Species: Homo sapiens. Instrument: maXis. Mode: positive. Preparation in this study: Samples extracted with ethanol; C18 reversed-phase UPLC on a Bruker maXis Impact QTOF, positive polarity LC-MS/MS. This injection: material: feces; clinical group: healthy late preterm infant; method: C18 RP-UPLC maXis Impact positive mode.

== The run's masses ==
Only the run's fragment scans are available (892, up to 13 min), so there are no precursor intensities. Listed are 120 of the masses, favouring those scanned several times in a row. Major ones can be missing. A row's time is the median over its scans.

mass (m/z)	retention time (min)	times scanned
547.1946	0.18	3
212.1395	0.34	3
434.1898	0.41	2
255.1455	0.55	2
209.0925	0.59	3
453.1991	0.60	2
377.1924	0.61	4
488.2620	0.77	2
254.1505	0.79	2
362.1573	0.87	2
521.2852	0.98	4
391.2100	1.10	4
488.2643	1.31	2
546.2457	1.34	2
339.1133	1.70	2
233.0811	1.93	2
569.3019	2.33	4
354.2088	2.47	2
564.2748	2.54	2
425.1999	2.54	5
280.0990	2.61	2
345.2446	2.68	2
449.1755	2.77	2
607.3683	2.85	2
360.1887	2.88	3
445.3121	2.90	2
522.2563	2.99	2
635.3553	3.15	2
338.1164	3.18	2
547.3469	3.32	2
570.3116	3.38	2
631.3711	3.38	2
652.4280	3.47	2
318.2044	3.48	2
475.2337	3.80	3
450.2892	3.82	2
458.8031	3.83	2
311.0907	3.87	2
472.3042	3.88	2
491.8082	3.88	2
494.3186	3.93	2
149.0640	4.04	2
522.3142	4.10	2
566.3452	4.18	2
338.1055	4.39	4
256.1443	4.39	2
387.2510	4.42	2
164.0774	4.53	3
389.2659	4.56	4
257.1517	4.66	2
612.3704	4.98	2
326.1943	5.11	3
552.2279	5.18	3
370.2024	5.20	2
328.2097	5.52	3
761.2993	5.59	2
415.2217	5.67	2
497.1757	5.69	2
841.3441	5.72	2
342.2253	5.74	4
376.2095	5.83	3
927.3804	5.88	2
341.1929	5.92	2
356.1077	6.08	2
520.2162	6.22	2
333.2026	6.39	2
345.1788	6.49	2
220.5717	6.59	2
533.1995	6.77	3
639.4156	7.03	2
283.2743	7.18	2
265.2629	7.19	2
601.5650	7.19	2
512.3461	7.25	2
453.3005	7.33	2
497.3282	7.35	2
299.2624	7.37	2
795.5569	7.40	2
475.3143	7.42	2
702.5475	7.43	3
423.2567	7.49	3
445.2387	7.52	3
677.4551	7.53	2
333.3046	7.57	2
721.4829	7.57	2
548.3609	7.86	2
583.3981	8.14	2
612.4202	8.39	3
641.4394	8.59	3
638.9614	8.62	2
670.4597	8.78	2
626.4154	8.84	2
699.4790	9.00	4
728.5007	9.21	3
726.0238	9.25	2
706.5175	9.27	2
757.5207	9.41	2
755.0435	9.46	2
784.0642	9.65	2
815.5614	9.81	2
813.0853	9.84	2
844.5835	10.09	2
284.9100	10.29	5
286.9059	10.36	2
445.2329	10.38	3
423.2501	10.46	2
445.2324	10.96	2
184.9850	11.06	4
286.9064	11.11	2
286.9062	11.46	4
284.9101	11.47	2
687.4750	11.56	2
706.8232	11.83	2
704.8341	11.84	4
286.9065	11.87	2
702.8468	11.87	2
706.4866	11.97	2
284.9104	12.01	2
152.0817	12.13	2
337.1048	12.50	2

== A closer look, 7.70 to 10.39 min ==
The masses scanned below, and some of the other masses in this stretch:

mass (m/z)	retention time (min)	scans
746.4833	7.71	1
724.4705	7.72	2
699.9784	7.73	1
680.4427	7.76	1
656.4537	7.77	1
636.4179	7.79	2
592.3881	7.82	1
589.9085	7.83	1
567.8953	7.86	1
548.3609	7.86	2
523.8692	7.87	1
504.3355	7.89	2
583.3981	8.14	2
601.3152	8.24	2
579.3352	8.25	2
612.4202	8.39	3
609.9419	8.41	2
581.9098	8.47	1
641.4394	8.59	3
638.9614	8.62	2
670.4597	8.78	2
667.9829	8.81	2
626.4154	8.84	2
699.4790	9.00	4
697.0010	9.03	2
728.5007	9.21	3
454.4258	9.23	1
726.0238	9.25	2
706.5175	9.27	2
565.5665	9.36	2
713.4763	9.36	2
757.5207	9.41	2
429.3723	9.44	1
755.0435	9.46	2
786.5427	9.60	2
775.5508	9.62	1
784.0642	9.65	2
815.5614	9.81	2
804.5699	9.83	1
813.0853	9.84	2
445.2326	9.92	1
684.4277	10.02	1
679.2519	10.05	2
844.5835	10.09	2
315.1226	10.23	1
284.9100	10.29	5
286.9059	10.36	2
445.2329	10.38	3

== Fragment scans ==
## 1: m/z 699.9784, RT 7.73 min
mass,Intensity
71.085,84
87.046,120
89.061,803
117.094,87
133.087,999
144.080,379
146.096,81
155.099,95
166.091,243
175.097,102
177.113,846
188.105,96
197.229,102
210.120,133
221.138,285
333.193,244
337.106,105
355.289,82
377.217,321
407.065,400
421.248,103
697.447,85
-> Fragments with one fitting formula: 89.061 C4H9O2+, 71.085 C5H11+.

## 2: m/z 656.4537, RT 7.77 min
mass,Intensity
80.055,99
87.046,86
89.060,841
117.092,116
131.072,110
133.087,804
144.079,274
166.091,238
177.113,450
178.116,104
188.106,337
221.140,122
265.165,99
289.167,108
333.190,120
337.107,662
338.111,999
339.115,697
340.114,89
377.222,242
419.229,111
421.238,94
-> Tentative composition C32H66NO12+. This spectrum alone may not be enough to confirm it. Estimated probability 0.54.
Annotated peaks: 338.111 C12H20NO10+; 333.190 C16H29O7+; 289.167 C14H25O6+; 265.165 C12H25O6+; 221.140 C10H21O5+; 188.106 C12H14NO+; 177.113 C8H17O4+; 133.087 C6H13O3+; 131.072 C6H11O3+; 117.092 C6H13O2+; 89.060 C4H9O2+

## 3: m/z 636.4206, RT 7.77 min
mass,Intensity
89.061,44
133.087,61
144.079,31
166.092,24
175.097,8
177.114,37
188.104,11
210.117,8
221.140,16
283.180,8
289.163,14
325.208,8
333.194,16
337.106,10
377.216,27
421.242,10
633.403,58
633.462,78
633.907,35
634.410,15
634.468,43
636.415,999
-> Fragments with one fitting formula: 89.061 C4H9O2+.

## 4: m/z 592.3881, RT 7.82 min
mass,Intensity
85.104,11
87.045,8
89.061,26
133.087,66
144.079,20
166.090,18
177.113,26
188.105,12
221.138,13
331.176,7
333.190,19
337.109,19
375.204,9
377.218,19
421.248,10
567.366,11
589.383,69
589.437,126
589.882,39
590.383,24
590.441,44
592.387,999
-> Fragments with one fitting formula: 89.061 C4H9O2+, 87.045 C4H7O2+.

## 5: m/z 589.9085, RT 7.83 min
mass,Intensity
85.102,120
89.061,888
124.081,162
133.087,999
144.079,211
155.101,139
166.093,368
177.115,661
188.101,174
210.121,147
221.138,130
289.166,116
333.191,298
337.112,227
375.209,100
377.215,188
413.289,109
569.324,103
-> Fragments with one fitting formula: 89.061 C4H9O2+, 85.102 C6H13+.

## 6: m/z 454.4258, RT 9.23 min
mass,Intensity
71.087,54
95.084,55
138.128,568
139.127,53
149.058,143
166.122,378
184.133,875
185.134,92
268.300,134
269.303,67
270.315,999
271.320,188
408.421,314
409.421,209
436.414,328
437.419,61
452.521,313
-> Tentatively 10-(octadecylamino)-10-oxodecanoic acid, CCCCCCCCCCCCCCCCCCNC(=O)CCCCCCCCC(=O)O or a related isomer (C28H55NO3, [M+H]+). Estimated probability 0.67.
Annotated peaks: 436.414 C28H54NO2+ (H2O lost); 408.421 C27H54NO+ (CH2O2 lost); 270.315 C18H40N+; 268.300 C18H38N+; 184.133 C10H18NO2+; 166.122 C10H16NO+; 138.128 C9H16N+; 95.084 C7H11+; 71.087 C5H11+

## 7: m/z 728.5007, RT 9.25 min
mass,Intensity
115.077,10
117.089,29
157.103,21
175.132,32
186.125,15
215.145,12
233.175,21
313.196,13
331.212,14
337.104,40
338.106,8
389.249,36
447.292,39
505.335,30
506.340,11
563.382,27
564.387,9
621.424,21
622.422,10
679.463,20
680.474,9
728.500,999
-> Fragments with one fitting formula: 115.077 C6H11O2+.

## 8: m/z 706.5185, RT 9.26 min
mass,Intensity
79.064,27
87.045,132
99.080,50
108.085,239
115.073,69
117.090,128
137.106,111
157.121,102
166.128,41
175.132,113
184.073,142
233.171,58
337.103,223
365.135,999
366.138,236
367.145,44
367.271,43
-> Tentative composition C41H73NO6P+. This ion alone may not settle the call.

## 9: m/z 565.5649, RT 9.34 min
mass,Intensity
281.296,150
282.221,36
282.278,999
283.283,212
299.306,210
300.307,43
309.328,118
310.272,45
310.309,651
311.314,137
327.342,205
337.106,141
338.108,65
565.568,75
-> Likely N-[2-(hexadecanoylamino)ethyl]octadecanamide, CCCCCCCCCCCCCCCCCC(=O)NCCNC(=O)CCCCCCCCCCCCCCC or a close isomer (C36H72N2O2, [M+H]+). Estimated probability 0.73.
Annotated peaks: 565.568 C36H73N2O2+ precursor; 310.309 C20H40NO+; 310.272 C19H36NO2+; 309.328 C20H41N2+; 299.306 C18H39N2O+; 282.278 C18H36NO+; 281.296 C18H37N2+

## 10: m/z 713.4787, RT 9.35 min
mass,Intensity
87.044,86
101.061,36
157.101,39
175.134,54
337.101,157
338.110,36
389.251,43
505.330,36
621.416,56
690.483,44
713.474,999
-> Ranked ion formulas (unconfirmed): C46H65O6+, score 0.23. Fragments with one fitting formula: 87.044 C4H7O2+.

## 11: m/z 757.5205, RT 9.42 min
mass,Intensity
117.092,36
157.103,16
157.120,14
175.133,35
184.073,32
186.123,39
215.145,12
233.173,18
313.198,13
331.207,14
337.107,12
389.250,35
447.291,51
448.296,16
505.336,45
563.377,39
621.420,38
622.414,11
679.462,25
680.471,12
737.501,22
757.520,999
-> Tentative composition C42H75N2NaO6P+. This ion alone may not settle the call. Estimated probability 0.83.
Annotated peaks: 757.520 C42H75N2NaO6P+ precursor; 215.145 C15H19O+; 175.133 C9H19O3+; 117.092 C6H13O2+

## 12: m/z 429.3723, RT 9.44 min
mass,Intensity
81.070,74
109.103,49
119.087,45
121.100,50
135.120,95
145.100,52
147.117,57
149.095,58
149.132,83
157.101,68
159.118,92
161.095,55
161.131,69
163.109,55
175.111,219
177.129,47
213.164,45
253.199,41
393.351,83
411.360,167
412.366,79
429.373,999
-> Likely formula C29H48O2 ([M+H]+, ion C29H49O2+). Estimated probability 0.83.
Chance of each structure for C29H48O2 [M+H]+: 0.27 CCC(CCC(C)C1CCC2C3C(=O)C=C4CC(O)CCC4(C)C3CCC12C)C(C)C; 0.10 6alpha-hydroxystigmast-4-en-3-one, CCC(CCC(C)C1CCC2C3CC(O)C4=CC(=O)CCC4(C)C3CCC12C)C(C)C; 0.05 CCC(CCC(C)C1CCC2C3C(C=O)=C4CC(O)CCC4(C)C3CCC12C)C(C)C; 0.58 something else
Annotated peaks: 429.373 C29H49O2+ precursor; 411.360 C29H47O+ (H2O lost); 393.351 C29H45+ (2 H2O lost); 213.164 C16H21+; 177.129 C12H17O+; 175.111 C12H15O+; 161.131 C12H17+; 161.095 C11H13O+; 159.118 C12H15+; 157.101 C12H13+; 149.132 C11H17+; 149.095 C10H13O+; 147.117 C11H15+; 145.100 C11H13+; 121.100 C9H13+; 119.087 C9H11+; 81.070 C6H9+

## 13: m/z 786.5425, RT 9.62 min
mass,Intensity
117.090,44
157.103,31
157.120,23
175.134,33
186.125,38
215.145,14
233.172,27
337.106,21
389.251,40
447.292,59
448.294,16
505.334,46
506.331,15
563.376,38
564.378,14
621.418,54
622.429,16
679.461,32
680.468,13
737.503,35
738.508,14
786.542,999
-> Likely the lipid PC O-36:6 (C44H78NO7P, [M+Na]+). This ion alone may not settle the call. Estimated probability 0.74.
Annotated peaks: 786.542 C44H78NNaO7P+ precursor; 215.145 C15H19O+; 186.125 C11H17NNa+; 175.134 C9H19O3+; 157.103 C12H13+; 117.090 C6H13O2+

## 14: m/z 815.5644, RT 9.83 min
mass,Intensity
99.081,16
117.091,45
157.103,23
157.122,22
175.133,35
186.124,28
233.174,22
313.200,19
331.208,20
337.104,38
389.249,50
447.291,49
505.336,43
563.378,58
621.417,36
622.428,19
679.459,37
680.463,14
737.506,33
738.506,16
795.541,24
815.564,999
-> Tentative composition C46H81NaO8P+. This ion alone may not settle the call. Estimated probability 0.65.
Annotated peaks: 815.564 C46H81NaO8P+ precursor; 737.506 C40H75NaO8P+ (C6H6 lost); 233.174 C12H25O4+; 175.133 C9H19O3+; 157.122 C9H17O2+; 117.091 C6H13O2+; 99.081 C6H11O+

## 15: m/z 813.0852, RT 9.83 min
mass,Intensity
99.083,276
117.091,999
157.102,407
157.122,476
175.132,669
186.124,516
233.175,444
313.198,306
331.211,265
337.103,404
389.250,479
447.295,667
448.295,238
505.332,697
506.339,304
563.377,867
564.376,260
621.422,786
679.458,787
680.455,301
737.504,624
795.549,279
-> Not annotated.

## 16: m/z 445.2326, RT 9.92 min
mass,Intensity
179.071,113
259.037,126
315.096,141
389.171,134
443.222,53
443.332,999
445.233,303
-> Tentative composition C20H39NaO7P+.

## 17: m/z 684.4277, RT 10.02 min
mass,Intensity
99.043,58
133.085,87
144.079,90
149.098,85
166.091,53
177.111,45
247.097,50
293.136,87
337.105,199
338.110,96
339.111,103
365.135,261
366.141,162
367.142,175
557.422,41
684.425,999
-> Ranked ion formulas (unconfirmed): C43H58NO6+, score 0.11.

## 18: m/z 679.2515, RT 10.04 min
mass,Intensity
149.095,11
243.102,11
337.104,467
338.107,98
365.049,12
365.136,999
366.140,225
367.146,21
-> Ranked ion formulas (unconfirmed): C40H39O10+, score 0.14.

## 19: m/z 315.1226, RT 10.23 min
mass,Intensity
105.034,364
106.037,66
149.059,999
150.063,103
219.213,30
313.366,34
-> Likely Diethylene glycol dibenzoate, O=C(OCCOCCOC(=O)c1ccccc1)c1ccccc1 or a close isomer (C18H18O5, [M+H]+). Estimated probability 0.89.
Chance of each structure for C18H18O5 [M+H]+: 0.42 Diethylene glycol dibenzoate, O=C(OCCOCCOC(=O)c1ccccc1)c1ccccc1; 0.58 something else
Annotated peaks: 149.059 C9H9O2+; 105.034 C7H5O+

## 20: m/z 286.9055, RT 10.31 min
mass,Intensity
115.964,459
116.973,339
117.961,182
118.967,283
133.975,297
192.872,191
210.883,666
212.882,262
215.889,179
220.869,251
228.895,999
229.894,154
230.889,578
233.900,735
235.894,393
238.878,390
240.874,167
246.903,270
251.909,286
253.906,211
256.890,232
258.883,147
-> Reads as inorganic or metal-containing ion. Estimated probability 0.80.

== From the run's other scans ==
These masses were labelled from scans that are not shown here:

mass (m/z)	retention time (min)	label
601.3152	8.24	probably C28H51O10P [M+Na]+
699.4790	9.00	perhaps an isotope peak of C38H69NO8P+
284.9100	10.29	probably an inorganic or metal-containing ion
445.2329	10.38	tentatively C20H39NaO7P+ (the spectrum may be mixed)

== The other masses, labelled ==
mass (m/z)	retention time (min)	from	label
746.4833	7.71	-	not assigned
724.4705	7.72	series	probably a PEG-type polymer or detergent, one of a series 44.026 Da apart in neutral mass
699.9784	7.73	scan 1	not assigned
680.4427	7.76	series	probably a PEG-type polymer or detergent, one of a series 44.026 Da apart in neutral mass
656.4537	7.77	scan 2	tentatively C32H66NO12+
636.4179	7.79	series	probably a PEG-type polymer or detergent, one of a series 44.026 Da apart in neutral mass
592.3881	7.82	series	probably a PEG-type polymer or detergent, one of a series 44.026 Da apart in neutral mass
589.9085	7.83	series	probably a PEG-type polymer or detergent, one of a series 44.026 Da apart in neutral mass
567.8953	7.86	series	probably a PEG-type polymer or detergent, one of a series 44.026 Da apart in neutral mass
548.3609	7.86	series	probably a PEG-type polymer or detergent, one of a series 44.026 Da apart in neutral mass
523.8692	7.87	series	probably a PEG-type polymer or detergent, one of a series 44.026 Da apart in neutral mass
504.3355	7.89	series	probably a PEG-type polymer or detergent, one of a series 44.026 Da apart in neutral mass
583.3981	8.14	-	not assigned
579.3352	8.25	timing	probably [M+H]+ of the molecule that gives 601.3152 (C28H51O10P)
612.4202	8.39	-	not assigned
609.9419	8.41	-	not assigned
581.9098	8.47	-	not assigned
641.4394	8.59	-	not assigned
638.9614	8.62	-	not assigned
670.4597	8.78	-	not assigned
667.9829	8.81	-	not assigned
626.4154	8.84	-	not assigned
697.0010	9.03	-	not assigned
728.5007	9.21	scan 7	not assigned
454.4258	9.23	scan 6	tentatively 10-(octadecylamino)-10-oxodecanoic acid or an isomer, C28H55NO3 [M+H]+, usually a lab contaminant
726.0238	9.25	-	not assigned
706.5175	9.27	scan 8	tentatively C41H73NO6P+
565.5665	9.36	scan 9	likely N-[2-(hexadecanoylamino)ethyl]octadecanamide or an isomer, C36H72N2O2 [M+H]+, usually a lab contaminant
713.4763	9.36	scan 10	not assigned
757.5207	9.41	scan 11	tentatively C42H75N2NaO6P+
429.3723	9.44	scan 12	probably C29H48O2 [M+H]+
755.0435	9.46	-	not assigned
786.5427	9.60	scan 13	likely PC O-36:6, C44H78NO7P [M+Na]+
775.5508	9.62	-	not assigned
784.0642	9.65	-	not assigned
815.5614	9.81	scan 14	tentatively C46H81NaO8P+
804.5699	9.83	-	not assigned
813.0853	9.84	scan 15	not assigned
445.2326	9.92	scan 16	tentatively C20H39NaO7P+
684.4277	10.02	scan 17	not assigned
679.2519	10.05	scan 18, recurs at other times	not assigned (perhaps background, or a peak's tail)
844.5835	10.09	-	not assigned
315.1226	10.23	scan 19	likely Diethylene glycol dibenzoate or an isomer, C18H18O5 [M+H]+, usually a lab contaminant
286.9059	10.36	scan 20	probably an inorganic or metal-containing ion

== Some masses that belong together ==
- At 8.24 min, 2 masses probably come from one molecule, C28H51O10P: 601.3152 [M+Na]+ and 579.3352 [M+H]+.